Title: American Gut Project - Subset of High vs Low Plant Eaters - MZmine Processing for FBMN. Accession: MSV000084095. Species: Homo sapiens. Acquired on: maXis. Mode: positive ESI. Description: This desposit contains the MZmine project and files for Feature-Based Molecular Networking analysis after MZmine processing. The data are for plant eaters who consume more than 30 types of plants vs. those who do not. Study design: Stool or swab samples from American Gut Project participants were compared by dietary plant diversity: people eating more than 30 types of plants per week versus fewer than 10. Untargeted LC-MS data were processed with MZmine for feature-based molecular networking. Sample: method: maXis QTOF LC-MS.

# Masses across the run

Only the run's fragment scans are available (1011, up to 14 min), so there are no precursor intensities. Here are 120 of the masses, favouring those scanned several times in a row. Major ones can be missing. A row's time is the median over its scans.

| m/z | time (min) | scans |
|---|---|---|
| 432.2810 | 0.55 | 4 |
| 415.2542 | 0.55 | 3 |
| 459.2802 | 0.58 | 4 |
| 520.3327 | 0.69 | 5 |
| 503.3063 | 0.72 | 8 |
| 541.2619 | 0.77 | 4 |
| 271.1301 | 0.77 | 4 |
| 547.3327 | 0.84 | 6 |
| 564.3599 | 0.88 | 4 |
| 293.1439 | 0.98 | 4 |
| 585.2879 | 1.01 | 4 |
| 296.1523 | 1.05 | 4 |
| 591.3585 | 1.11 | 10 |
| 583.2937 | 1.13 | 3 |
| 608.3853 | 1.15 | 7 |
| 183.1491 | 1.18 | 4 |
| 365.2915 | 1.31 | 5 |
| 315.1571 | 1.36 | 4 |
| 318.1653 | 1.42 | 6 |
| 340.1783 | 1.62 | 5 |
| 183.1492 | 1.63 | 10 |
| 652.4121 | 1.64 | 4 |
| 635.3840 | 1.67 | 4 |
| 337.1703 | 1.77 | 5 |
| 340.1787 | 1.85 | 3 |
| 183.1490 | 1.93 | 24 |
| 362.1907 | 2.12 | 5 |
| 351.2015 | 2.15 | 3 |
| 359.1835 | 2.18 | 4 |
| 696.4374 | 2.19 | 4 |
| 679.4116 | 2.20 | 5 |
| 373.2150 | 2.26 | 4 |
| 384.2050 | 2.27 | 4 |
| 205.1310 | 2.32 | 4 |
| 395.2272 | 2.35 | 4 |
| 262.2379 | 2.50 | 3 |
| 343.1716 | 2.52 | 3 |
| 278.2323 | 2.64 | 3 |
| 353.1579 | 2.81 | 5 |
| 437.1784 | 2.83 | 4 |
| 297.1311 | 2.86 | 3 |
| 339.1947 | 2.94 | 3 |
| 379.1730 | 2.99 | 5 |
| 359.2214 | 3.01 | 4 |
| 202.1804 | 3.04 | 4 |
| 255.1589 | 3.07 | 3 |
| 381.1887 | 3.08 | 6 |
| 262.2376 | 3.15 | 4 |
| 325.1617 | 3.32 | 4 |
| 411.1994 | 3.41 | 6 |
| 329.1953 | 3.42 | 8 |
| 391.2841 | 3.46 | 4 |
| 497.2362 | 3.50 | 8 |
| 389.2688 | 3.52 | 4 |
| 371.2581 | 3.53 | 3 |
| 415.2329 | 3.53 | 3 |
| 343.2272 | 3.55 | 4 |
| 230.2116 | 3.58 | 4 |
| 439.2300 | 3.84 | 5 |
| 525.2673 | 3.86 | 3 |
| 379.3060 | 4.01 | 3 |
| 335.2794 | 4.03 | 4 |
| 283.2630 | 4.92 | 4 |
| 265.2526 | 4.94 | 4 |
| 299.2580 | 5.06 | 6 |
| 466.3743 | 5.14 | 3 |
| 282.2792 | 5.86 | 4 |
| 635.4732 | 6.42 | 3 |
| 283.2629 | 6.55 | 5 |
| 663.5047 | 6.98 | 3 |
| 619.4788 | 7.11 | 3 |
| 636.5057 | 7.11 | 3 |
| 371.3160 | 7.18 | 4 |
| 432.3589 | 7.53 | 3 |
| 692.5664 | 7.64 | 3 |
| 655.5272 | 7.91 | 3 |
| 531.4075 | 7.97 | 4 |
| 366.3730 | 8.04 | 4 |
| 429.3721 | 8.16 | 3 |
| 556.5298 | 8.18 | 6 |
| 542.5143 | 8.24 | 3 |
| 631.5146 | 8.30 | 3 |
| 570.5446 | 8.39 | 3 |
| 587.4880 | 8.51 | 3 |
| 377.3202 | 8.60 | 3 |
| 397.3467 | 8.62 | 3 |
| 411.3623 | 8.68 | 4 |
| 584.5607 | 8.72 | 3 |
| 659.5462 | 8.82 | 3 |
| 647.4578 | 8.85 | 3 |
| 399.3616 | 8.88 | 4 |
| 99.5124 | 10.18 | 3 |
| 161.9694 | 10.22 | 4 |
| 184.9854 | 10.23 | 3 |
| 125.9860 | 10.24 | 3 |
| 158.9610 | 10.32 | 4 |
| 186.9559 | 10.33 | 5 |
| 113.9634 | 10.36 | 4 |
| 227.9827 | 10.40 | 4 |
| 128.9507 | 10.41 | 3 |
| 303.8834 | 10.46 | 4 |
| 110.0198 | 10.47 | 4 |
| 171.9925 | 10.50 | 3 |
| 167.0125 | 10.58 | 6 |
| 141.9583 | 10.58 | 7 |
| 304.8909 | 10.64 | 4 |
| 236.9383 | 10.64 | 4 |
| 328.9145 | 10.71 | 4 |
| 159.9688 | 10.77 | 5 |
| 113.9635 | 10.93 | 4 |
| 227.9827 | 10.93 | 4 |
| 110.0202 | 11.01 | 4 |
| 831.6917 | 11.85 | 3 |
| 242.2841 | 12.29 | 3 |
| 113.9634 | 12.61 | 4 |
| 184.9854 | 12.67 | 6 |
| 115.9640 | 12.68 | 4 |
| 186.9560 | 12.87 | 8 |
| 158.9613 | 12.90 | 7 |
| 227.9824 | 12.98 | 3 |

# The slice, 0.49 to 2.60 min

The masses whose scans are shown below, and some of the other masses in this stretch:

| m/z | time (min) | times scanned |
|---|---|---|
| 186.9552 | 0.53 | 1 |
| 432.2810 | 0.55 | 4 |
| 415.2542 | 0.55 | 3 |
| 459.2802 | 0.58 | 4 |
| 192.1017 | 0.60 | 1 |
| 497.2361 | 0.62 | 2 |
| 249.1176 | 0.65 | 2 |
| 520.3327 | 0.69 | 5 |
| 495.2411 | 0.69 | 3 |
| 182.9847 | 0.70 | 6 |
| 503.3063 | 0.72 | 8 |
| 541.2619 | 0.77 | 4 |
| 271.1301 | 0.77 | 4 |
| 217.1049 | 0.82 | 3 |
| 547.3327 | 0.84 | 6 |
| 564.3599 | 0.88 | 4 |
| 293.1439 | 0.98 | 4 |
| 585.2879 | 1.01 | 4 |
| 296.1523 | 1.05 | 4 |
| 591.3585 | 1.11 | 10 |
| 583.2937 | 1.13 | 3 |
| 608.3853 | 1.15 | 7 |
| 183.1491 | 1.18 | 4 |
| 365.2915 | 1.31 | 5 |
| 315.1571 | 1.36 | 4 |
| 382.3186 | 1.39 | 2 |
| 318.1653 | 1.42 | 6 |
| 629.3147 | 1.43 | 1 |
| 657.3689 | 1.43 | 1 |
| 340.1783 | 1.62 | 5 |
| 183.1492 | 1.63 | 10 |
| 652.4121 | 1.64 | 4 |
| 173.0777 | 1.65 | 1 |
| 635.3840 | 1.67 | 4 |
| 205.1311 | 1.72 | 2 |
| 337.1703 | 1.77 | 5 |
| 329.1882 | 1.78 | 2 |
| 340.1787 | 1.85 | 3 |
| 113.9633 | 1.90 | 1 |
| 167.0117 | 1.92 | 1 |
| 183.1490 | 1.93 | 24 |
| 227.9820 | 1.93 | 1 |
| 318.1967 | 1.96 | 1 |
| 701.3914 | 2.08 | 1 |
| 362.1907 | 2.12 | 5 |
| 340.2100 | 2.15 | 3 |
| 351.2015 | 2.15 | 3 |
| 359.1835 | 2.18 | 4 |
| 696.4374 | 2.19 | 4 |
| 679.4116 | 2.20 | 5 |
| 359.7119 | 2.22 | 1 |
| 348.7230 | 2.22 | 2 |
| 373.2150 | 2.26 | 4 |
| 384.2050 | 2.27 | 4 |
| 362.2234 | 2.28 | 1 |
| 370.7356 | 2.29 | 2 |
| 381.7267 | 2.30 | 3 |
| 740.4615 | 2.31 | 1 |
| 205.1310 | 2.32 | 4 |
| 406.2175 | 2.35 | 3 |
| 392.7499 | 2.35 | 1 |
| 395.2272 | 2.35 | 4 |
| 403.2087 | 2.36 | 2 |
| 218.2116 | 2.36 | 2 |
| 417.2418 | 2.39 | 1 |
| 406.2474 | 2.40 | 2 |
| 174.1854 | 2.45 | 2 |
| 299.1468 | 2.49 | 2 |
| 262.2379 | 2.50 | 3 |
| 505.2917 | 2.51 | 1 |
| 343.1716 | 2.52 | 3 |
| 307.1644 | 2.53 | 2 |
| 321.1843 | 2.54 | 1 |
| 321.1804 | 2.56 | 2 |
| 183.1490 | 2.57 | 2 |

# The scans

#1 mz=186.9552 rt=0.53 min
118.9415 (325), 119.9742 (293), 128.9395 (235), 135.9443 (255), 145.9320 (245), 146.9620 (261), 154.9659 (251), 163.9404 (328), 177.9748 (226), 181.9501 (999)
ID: Likely inorganic or metal-containing ion.

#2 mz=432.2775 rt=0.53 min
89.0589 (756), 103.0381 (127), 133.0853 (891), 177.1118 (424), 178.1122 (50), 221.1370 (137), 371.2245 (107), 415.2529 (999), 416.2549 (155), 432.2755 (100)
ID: [M+NH4]+ of C18H38O10, probably Nonaethylene glycol, OCCOCCOCCOCCOCCOCCOCCOCCOCCO. Class: Organooxygen compounds.
Annotated peaks:
- 89.0589 C4H9O2+ (*CCOCCO)
- 103.0381 C4H7O3+
- 133.0853 C6H13O3+ (*CCOCCOCCO)
- 177.1118 C8H17O4+ (*CCOCCOCCOCCO)
- 221.1370 C10H21O5+ (*CCOCCOCCOCCOCCO)
- 371.2245 C16H35O9+ (*OCCOCCOCCOCCOCCOCCOCCOCCO)
- 415.2529 C18H39O10+ (NH3 lost)
- 432.2755 C18H42NO10+ precursor
Chance of each structure for C18H38O10 [M+NH4]+:
- 85% Nonaethylene glycol, OCCOCCOCCOCCOCCOCCOCCOCCOCCO
- 15% none of these

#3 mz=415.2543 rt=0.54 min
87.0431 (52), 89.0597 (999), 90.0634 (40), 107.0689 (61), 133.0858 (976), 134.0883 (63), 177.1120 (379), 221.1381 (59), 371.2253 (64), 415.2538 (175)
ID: Elutes with scan 2, and the two masses fit one molecule, C18H38O10, as [M+NH4]+ there and [M+H]+ here. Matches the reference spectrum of Nonaethylene glycol. Formula C18H38O10, ion [M+H]+, structure OCCOCCOCCOCCOCCOCCOCCOCCOCCO. (Organic oxygen compounds > Organooxygen compounds).
Annotated peaks:
- 87.0431 C4H7O2+
- 89.0597 C4H9O2+ (*CCOCCO)
- 133.0858 C6H13O3+ (*CCOCCOCCO)
- 177.1120 C8H17O4+ (*CCOCCOCCOCCO)
- 221.1381 C10H21O5+ (*CCOCCOCCOCCOCCO)
- 371.2253 C16H35O9+ (C2H4O lost)
- 415.2538 C18H39O10+ precursor

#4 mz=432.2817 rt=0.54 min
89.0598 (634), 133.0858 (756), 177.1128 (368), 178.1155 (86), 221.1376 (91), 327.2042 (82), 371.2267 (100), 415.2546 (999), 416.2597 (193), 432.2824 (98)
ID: [M+NH4]+ of C18H38O10, probably Nonaethylene glycol, OCCOCCOCCOCCOCCOCCOCCOCCOCCO. Class: Organooxygen compounds.
Annotated peaks:
- 89.0598 C4H9O2+ (*CCOCCO)
- 133.0858 C6H13O3+ (*CCOCCOCCO)
- 177.1128 C8H17O4+ (*CCOCCOCCOCCO)
- 221.1376 C10H21O5+ (*CCOCCOCCOCCOCCO)
- 371.2267 C16H35O9+ (*OCCOCCOCCOCCOCCOCCOCCOCCO)
- 415.2546 C18H39O10+ (NH3 lost)
- 432.2824 C18H42NO10+ precursor
Chance of each structure for C18H38O10 [M+NH4]+:
- 85% Nonaethylene glycol, OCCOCCOCCOCCOCCOCCOCCOCCOCCO
- 15% none of these

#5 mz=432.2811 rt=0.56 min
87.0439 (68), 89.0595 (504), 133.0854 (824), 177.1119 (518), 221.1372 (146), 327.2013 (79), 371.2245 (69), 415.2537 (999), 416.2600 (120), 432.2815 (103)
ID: [M+NH4]+ of C18H38O10, probably Nonaethylene glycol, OCCOCCOCCOCCOCCOCCOCCOCCOCCO. Class: Organooxygen compounds.
Annotated peaks:
- 87.0439 C4H7O2+
- 89.0595 C4H9O2+ (*CCOCCO)
- 133.0854 C6H13O3+ (*CCOCCOCCO)
- 177.1119 C8H17O4+ (*CCOCCOCCOCCO)
- 221.1372 C10H21O5+ (*CCOCCOCCOCCOCCO)
- 327.2013 C14H31O8+ (*OCCOCCOCCOCCOCCOCCOCCO)
- 371.2245 C16H35O9+ (*OCCOCCOCCOCCOCCOCCOCCOCCO)
- 415.2537 C18H39O10+ (NH3 lost)
- 432.2815 C18H42NO10+ precursor
Chance of each structure for C18H38O10 [M+NH4]+:
- 86% Nonaethylene glycol, OCCOCCOCCOCCOCCOCCOCCOCCOCCO
- 14% none of these

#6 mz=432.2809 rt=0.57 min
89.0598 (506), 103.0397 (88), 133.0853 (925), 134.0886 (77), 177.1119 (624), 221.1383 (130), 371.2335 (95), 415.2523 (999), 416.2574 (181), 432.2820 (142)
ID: [M+NH4]+ of C18H38O10, probably Nonaethylene glycol, OCCOCCOCCOCCOCCOCCOCCOCCOCCO. Class: Organooxygen compounds.
Annotated peaks:
- 89.0598 C4H9O2+ (*CCOCCO)
- 103.0397 C4H7O3+
- 133.0853 C6H13O3+ (*CCOCCOCCO)
- 177.1119 C8H17O4+ (*CCOCCOCCOCCO)
- 221.1383 C10H21O5+ (*CCOCCOCCOCCOCCO)
- 415.2523 C18H39O10+ (NH3 lost)
- 432.2820 C18H42NO10+ precursor
Chance of each structure for C18H38O10 [M+NH4]+:
- 84% Nonaethylene glycol, OCCOCCOCCOCCOCCOCCOCCOCCOCCO
- 16% none of these

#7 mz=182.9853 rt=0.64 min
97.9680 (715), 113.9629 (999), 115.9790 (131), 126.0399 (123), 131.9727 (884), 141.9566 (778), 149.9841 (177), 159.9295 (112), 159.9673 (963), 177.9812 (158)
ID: Likely inorganic or metal-containing ion.

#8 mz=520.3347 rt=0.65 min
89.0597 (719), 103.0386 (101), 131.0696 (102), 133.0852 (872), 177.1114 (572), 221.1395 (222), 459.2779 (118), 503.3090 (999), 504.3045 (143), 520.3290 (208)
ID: Composition C22H50NO12+; not identified further. Class: Organooxygen compounds.
Annotated peaks:
- 89.0597 C4H9O2+
- 103.0386 C4H7O3+
- 131.0696 C6H11O3+
- 133.0852 C6H13O3+
- 177.1114 C8H17O4+
- 221.1395 C13H19NO2+•
- 459.2779 C20H43O11+ (C2H7NO lost)
- 520.3290 C22H50NO12+ precursor

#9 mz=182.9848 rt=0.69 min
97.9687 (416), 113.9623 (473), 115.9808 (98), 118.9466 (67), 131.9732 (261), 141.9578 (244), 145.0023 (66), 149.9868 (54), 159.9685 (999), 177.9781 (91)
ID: Likely inorganic or metal-containing ion.

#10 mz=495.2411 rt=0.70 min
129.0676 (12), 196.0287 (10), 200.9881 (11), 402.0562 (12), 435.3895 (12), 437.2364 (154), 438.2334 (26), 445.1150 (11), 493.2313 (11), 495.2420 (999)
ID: Tentative composition C20H40NaO12+. A better scan would help confirm this.

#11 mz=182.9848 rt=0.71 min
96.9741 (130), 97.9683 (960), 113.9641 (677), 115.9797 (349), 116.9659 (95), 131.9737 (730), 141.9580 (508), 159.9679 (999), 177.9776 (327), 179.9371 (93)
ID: Likely inorganic or metal-containing ion.

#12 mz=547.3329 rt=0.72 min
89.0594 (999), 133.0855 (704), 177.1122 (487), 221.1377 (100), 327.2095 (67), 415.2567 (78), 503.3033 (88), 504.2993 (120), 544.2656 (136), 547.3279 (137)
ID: [M+H]+ of C24H50O13, probably dodecaethylene glycol, OCCOCCOCCOCCOCCOCCOCCOCCOCCOCCOCCOCCO. Class: Organooxygen compounds.
Annotated peaks:
- 89.0594 C4H9O2+ (*CCOCCO)
- 133.0855 C6H13O3+ (*CCOCCOCCO)
- 177.1122 C8H17O4+ (*CCOCCOCCOCCO)
- 221.1377 C10H21O5+ (*CCOCCOCCOCCOCCO)
- 503.3033 C22H47O12+ (C2H4O lost)
- 547.3279 C24H51O13+ precursor
Chance of each structure for C24H50O13 [M+H]+:
- 83% dodecaethylene glycol, OCCOCCOCCOCCOCCOCCOCCOCCOCCOCCOCCOCCO
- 5% OCCOCCOCCOCCOCCOCCCCOCCOCCOCCOCCOCCOO
- 12% none of these

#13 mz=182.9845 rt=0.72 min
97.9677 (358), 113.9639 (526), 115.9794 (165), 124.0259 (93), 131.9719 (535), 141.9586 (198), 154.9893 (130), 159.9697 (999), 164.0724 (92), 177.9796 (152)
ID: Likely inorganic or metal-containing ion.

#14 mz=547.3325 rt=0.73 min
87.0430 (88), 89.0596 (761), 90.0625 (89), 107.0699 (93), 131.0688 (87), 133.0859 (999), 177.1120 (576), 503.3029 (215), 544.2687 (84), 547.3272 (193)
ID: [M+H]+ of C24H50O13, probably dodecaethylene glycol, OCCOCCOCCOCCOCCOCCOCCOCCOCCOCCOCCOCCO. Class: Organooxygen compounds.
Annotated peaks:
- 87.0430 C4H7O2+
- 89.0596 C4H9O2+ (*CCOCCO)
- 107.0699 C4H11O3+ (*OCCOCCO)
- 133.0859 C6H13O3+ (*CCOCCOCCO)
- 177.1120 C8H17O4+ (*CCOCCOCCOCCO)
- 503.3029 C22H47O12+ (C2H4O lost)
- 547.3272 C24H51O13+ precursor
Chance of each structure for C24H50O13 [M+H]+:
- 83% dodecaethylene glycol, OCCOCCOCCOCCOCCOCCOCCOCCOCCOCCOCCOCCO
- 3% OCCOCCOCCOCCOCCOCCCCOCCOCCOCCOCCOCCOO
- 14% none of these

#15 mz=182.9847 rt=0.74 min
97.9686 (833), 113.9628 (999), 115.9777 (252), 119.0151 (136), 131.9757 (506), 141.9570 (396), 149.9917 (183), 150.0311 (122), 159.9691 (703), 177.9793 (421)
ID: Likely inorganic or metal-containing ion.

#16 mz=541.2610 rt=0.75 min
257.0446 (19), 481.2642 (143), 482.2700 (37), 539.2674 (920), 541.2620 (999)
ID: Composition C22H46KO12+; not identified further. Another ion of the same compound would help confirm this.

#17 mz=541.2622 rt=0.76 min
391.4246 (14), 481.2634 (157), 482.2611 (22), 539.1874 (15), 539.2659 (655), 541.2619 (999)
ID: Composition C22H46KO12+; not identified further. Another ion of the same compound would help confirm this.

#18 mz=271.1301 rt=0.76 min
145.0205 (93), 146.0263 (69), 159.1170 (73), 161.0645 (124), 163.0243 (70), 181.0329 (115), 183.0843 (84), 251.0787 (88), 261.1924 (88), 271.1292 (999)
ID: Small ions: 159.1170 C12H15+.

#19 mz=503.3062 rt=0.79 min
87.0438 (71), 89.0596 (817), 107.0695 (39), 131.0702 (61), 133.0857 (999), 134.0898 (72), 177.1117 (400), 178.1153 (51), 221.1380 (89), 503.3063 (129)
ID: [M+H]+ of undecaethylene glycol (C22H46O12); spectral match. OCCOCCOCCOCCOCCOCCOCCOCCOCCOCCOCCO. (Organic oxygen compounds / Organooxygen compounds).
Annotated peaks:
- 87.0438 C4H7O2+
- 89.0596 C4H9O2+ (*CCOCCO)
- 107.0695 C4H11O3+ (*OCCOCCO)
- 131.0702 C6H11O3+
- 133.0857 C6H13O3+ (*CCOCCOCCO)
- 177.1117 C8H17O4+ (*CCOCCOCCOCCO)
- 221.1380 C10H21O5+ (*CCOCCOCCOCCOCCO)
- 503.3063 C22H47O12+ precursor

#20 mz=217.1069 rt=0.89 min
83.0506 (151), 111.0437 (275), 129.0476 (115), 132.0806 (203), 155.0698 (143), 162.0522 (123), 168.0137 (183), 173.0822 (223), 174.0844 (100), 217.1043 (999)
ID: Tentative composition C9H14N4NaO+. A better scan would help confirm this.

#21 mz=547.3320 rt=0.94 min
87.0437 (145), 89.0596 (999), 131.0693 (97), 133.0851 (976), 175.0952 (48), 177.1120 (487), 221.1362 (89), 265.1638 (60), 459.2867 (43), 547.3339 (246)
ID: Tentatively dodecaethylene glycol, OCCOCCOCCOCCOCCOCCOCCOCCOCCOCCOCCOCCO (C24H50O13, [M+H]+). Class: Organooxygen compounds.
Annotated peaks:
- 87.0437 C4H7O2+
- 89.0596 C4H9O2+
- 131.0693 C6H11O3+
- 133.0851 C6H13O3+
- 175.0952 C8H15O4+
- 177.1120 C8H17O4+
- 265.1638 C12H25O6+
- 547.3339 C24H51O13+ precursor
Chance of each structure for C24H50O13 [M+H]+:
- 70% dodecaethylene glycol, OCCOCCOCCOCCOCCOCCOCCOCCOCCOCCOCCOCCO
- 30% none of these

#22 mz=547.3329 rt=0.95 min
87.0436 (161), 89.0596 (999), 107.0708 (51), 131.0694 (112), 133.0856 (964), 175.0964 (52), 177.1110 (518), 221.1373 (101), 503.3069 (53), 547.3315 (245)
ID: Tentatively dodecaethylene glycol, OCCOCCOCCOCCOCCOCCOCCOCCOCCOCCOCCOCCO (C24H50O13, [M+H]+). Class: Organooxygen compounds.
Annotated peaks:
- 87.0436 C4H7O2+
- 89.0596 C4H9O2+
- 107.0708 C4H11O3+
- 131.0694 C6H11O3+
- 133.0856 C6H13O3+
- 175.0964 C8H15O4+
- 177.1110 C8H17O4+
- 221.1373 C10H21O5+
- 503.3069 C22H47O12+ (C2H4O lost)
- 547.3315 C24H51O13+ precursor
Chance of each structure for C24H50O13 [M+H]+:
- 70% dodecaethylene glycol, OCCOCCOCCOCCOCCOCCOCCOCCOCCOCCOCCOCCO
- 30% none of these

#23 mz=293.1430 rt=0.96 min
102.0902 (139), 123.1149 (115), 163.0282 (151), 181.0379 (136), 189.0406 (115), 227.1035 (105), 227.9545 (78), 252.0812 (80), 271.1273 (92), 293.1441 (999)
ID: Not annotated.

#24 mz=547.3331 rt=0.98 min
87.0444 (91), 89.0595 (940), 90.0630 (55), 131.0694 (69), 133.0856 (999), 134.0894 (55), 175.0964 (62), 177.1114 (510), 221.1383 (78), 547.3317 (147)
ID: [M+H]+ of C24H50O13, probably dodecaethylene glycol, OCCOCCOCCOCCOCCOCCOCCOCCOCCOCCOCCOCCO. Class: Organooxygen compounds.
Annotated peaks:
- 87.0444 C4H7O2+
- 89.0595 C4H9O2+ (*CCOCCO)
- 131.0694 C6H11O3+
- 133.0856 C6H13O3+ (*CCOCCOCCO)
- 175.0964 C8H15O4+
- 177.1114 C8H17O4+ (*CCOCCOCCOCCO)
- 221.1383 C10H21O5+ (*CCOCCOCCOCCOCCO)
- 547.3317 C24H51O13+ precursor
Chance of each structure for C24H50O13 [M+H]+:
- 71% dodecaethylene glycol, OCCOCCOCCOCCOCCOCCOCCOCCOCCOCCOCCOCCO
- 29% none of these

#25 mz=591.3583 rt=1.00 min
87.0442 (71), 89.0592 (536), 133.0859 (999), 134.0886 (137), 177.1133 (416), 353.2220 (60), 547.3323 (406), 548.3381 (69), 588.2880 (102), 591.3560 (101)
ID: [M+H]+ of C26H54O14, probably HO-PEG13-OH, OCCOCCOCCOCCOCCOCCOCCOCCOCCOCCOCCOCCOCCO. Class: Organooxygen compounds. A better scan would help confirm this.
Annotated peaks:
- 87.0442 C4H7O2+
- 89.0592 C4H9O2+ (*CCOCCO)
- 133.0859 C6H13O3+ (*CCOCCOCCO)
- 547.3323 C24H51O13+ (C2H4O lost)
- 591.3560 C26H55O14+ precursor
Chance of each structure for C26H54O14 [M+H]+:
- 79% HO-PEG13-OH, OCCOCCOCCOCCOCCOCCOCCOCCOCCOCCOCCOCCOCCO
- 21% none of these

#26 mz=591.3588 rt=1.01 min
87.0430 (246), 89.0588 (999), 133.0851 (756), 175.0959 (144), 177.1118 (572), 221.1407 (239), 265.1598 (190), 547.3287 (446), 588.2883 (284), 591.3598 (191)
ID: [M+H]+ of C26H54O14, probably HO-PEG13-OH, OCCOCCOCCOCCOCCOCCOCCOCCOCCOCCOCCOCCOCCO. Class: Organooxygen compounds.
Annotated peaks:
- 87.0430 C4H7O2+
- 89.0588 C4H9O2+ (*CCOCCO)
- 133.0851 C6H13O3+ (*CCOCCOCCO)
- 175.0959 C8H15O4+
- 177.1118 C8H17O4+ (*CCOCCOCCOCCO)
- 265.1598 C19H21O+
- 547.3287 C24H51O13+ (C2H4O lost)
- 591.3598 C26H55O14+ precursor
Chance of each structure for C26H54O14 [M+H]+:
- 86% HO-PEG13-OH, OCCOCCOCCOCCOCCOCCOCCOCCOCCOCCOCCOCCOCCO
- 14% none of these

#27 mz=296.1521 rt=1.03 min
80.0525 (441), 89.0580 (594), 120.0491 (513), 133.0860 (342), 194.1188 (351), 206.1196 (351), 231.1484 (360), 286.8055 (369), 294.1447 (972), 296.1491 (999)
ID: Small ions: 133.0860 C6H13O3+.

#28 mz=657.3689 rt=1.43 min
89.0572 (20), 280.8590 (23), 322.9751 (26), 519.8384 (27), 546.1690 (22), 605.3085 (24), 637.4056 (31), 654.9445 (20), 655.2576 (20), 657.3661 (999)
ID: Tentative composition C28H58NaO15+. Another ion of the same compound would help confirm this.

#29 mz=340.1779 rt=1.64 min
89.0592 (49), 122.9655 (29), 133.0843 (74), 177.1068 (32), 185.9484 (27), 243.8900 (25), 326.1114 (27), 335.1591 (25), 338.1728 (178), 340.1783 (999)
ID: Small ions: 89.0592 C4H9O2+.

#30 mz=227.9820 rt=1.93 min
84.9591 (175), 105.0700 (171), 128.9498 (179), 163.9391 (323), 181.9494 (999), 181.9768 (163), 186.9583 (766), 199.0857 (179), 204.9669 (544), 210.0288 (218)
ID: Likely inorganic or metal-containing ion.

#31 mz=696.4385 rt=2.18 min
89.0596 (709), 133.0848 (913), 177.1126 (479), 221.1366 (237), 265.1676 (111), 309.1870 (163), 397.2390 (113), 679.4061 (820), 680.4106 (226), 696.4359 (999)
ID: [M+NH4]+ of C30H62O16, probably HO-PEG15-OH, OCCOCCOCCOCCOCCOCCOCCOCCOCCOCCOCCOCCOCCOCCOCCO. Class: Organooxygen compounds.
Annotated peaks:
- 89.0596 C4H9O2+ (*CCOCCO)
- 133.0848 C6H13O3+ (*CCOCCOCCO)
- 177.1126 C8H17O4+ (*CCOCCOCCOCCO)
- 221.1366 C10H21O5+ (*CCOCCOCCOCCOCCO)
- 265.1676 C15H23NO3+•
- 679.4061 C30H63O16+ (NH3 lost)
- 696.4359 C30H66NO16+ precursor
Chance of each structure for C30H62O16 [M+NH4]+:
- 74% HO-PEG15-OH, OCCOCCOCCOCCOCCOCCOCCOCCOCCOCCOCCOCCOCCOCCOCCO
- 26% none of these

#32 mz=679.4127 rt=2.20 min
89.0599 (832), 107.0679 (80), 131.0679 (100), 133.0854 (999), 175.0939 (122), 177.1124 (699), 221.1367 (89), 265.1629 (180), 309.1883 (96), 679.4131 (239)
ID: Appears at about the same time as scan 31, and together they fit one molecule, C30H62O16, as [M+NH4]+ there and [M+H]+ here. That would make the ion C30H63O16+.
Annotated peaks:
- 89.0599 C4H9O2+
- 133.0854 C6H13O3+
- 177.1124 C8H17O4+
- 221.1367 C10H21O5+
- 265.1629 C12H25O6+
- 309.1883 C14H29O7+
- 679.4131 C30H63O16+ precursor

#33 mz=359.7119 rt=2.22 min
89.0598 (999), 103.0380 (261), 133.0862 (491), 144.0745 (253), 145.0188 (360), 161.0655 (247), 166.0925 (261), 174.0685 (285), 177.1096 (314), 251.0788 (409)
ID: Small ions: 133.0862 C6H13O3+, 103.0380 C4H7O3+, 89.0598 C4H9O2+.

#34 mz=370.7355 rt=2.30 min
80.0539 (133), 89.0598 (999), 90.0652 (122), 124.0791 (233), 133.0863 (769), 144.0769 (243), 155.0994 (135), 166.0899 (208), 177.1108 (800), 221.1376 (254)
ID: Small ions: 133.0863 C6H13O3+, 89.0598 C4H9O2+.

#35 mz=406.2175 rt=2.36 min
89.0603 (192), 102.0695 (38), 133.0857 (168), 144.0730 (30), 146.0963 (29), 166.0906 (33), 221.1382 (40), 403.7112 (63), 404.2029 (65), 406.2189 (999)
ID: Small ions: 146.0963 C10H12N+, 89.0603 C4H9O2+.

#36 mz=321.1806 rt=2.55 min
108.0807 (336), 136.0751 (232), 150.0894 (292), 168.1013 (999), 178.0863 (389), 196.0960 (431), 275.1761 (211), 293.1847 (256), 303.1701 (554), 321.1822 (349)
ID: C17H25N2O4+; most likely C17H24N2O4 as [M+H]+. No structure assigned.
Annotated peaks:
- 108.0807 C7H10N+
- 136.0751 C8H10NO+
- 168.1013 C9H14NO2+
- 178.0863 C10H12NO2+
- 196.0960 C10H14NO3+
- 275.1761 C16H23N2O2+ (CH2O2 lost)
- 293.1847 C16H25N2O3+ (CO lost)
- 303.1701 C17H23N2O3+ (H2O lost)
- 321.1822 C17H25N2O4+ precursor

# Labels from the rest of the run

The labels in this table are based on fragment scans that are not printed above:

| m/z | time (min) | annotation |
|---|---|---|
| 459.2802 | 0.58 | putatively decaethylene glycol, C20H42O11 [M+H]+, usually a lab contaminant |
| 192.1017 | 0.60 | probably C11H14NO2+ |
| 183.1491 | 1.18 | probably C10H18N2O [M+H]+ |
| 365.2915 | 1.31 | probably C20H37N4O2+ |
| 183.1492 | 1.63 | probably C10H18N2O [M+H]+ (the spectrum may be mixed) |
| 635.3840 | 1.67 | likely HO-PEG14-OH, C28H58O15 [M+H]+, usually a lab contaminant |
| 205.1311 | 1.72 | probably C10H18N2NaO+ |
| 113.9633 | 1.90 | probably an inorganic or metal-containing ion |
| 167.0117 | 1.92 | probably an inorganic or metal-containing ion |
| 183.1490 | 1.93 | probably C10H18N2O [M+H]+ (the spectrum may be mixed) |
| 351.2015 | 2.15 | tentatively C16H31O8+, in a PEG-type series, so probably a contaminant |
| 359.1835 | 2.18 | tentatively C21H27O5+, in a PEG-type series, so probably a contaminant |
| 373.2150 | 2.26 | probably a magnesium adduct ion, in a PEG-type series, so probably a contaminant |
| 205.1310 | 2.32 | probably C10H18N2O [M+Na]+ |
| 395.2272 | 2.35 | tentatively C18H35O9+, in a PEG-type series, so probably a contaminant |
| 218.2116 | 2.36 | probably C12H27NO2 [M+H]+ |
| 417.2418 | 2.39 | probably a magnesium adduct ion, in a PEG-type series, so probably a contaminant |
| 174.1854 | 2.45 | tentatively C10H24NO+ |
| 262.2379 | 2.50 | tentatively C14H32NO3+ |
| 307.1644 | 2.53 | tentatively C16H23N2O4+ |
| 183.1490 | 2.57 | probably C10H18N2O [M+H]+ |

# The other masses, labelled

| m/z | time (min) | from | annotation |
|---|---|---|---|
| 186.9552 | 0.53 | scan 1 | probably an inorganic or metal-containing ion |
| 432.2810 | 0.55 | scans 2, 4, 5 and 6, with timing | probably [M+NH4]+ of the molecule that gives 415.2542 (putatively Nonaethylene glycol), usually a lab contaminant |
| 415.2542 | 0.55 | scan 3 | putatively Nonaethylene glycol, C18H38O10 [M+H]+, usually a lab contaminant |
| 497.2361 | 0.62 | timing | probably [M+K]+ of the molecule that gives 459.2802 (putatively decaethylene glycol), usually a lab contaminant |
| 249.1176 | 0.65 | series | probably a PEG-type polymer or detergent, one of a series with steps of C2H4O |
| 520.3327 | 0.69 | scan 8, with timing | probably [M+NH4]+ of the molecule that gives 503.3063 (putatively undecaethylene glycol), usually a lab contaminant |
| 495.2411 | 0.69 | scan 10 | tentatively C20H40NaO12+ |
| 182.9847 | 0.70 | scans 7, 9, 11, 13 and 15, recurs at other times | probably an inorganic or metal-containing ion (perhaps background, or a peak's tail) |
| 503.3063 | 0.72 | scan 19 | putatively undecaethylene glycol, C22H46O12 [M+H]+, usually a lab contaminant |
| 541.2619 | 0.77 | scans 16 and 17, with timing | probably [M+K]+ of the molecule that gives 503.3063 (putatively undecaethylene glycol), usually a lab contaminant |
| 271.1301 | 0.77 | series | probably a PEG-type polymer or detergent, one of a series with steps of C2H4O |
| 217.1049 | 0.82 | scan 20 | tentatively C9H14N4NaO+ |
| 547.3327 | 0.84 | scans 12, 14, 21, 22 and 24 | likely dodecaethylene glycol, C24H50O13 [M+H]+, usually a lab contaminant |
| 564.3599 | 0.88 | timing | probably [M+NH4]+ of the molecule that gives 547.3327 (likely dodecaethylene glycol), usually a lab contaminant |
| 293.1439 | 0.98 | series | probably a PEG-type polymer or detergent, one of a series with steps of C2H4O |
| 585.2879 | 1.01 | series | probably a PEG-type polymer or detergent, one of a series with steps of C2H4O |
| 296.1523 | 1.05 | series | probably a PEG-type polymer or detergent, one of a series with steps of C2H4O |
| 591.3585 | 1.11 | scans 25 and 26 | likely HO-PEG13-OH, C26H54O14 [M+H]+, usually a lab contaminant |
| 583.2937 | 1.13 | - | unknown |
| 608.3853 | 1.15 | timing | probably [M+NH4]+ of the molecule that gives 591.3585 (likely HO-PEG13-OH), usually a lab contaminant |
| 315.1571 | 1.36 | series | probably a PEG-type polymer or detergent, one of a series with steps of C2H4O |
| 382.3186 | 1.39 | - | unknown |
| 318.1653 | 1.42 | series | probably a PEG-type polymer or detergent, one of a series with steps of C2H4O |
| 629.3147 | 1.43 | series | probably a PEG-type polymer or detergent, one of a series with steps of C2H4O |
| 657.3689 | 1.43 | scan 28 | tentatively C28H58NaO15+ |
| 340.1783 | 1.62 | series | probably a PEG-type polymer or detergent, one of a series with steps of C2H4O |
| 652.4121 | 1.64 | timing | probably [M+NH4]+ of the molecule that gives 635.3840 (likely HO-PEG14-OH), usually a lab contaminant |
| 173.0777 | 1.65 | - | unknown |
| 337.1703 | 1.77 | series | probably a PEG-type polymer or detergent, one of a series with steps of C2H4O |
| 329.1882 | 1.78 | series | probably a PEG-type polymer or detergent, one of a series with steps of C2H4O |
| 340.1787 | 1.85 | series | probably a PEG-type polymer or detergent, one of a series with steps of C2H4O |
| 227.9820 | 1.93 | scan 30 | probably an inorganic or metal-containing ion |
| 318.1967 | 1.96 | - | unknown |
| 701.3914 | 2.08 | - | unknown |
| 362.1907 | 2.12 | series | probably a PEG-type polymer or detergent, one of a series with steps of C2H4O |
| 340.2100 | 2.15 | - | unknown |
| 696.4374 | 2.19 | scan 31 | likely HO-PEG15-OH, C30H62O16 [M+NH4]+, usually a lab contaminant |
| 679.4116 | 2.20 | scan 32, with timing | probably [M+H]+ of the molecule that gives 696.4374 (likely HO-PEG15-OH), usually a lab contaminant |
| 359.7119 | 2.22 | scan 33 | unknown |
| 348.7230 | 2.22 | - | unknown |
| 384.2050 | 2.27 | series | probably a PEG-type polymer or detergent, one of a series with steps of C2H4O |
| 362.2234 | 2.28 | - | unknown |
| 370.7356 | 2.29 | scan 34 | unknown |
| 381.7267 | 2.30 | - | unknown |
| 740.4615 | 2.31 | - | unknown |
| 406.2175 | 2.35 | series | probably a PEG-type polymer or detergent, one of a series with steps of C2H4O |
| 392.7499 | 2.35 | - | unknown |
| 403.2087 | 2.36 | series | probably a PEG-type polymer or detergent, one of a series with steps of C2H4O |
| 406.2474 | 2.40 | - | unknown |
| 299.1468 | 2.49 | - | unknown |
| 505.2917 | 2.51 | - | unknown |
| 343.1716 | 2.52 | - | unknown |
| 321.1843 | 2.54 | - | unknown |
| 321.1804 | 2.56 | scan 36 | probably C17H24N2O4 [M+H]+ |

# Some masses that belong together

- At 0.55 min, 2 masses probably come from one molecule, putatively Nonaethylene glycol (C18H38O10), usually a lab contaminant: 415.2542 [M+H]+ and 432.2810 [M+NH4]+.
- At 0.58 min, 2 masses probably come from one molecule, putatively decaethylene glycol (C20H42O11), usually a lab contaminant: 459.2802 [M+H]+ and 497.2361 [M+K]+.
- At 0.72 min, 3 masses probably come from one molecule, putatively undecaethylene glycol (C22H46O12), usually a lab contaminant: 503.3063 [M+H]+, 520.3327 [M+NH4]+ and 541.2619 [M+K]+.
- At 0.84 min, 2 masses probably come from one molecule, likely dodecaethylene glycol (C24H50O13), usually a lab contaminant: 547.3327 [M+H]+ and 564.3599 [M+NH4]+.
- At 1.11 min, 2 masses probably come from one molecule, likely HO-PEG13-OH (C26H54O14), usually a lab contaminant: 591.3585 [M+H]+ and 608.3853 [M+NH4]+.
- At 1.67 min, 2 masses probably come from one molecule, likely HO-PEG14-OH (C28H58O15), usually a lab contaminant: 635.3840 [M+H]+ and 652.4121 [M+NH4]+.
- At 2.19 min, 2 masses probably come from one molecule, likely HO-PEG15-OH (C30H62O16), usually a lab contaminant: 696.4374 [M+NH4]+ and 679.4116 [M+H]+.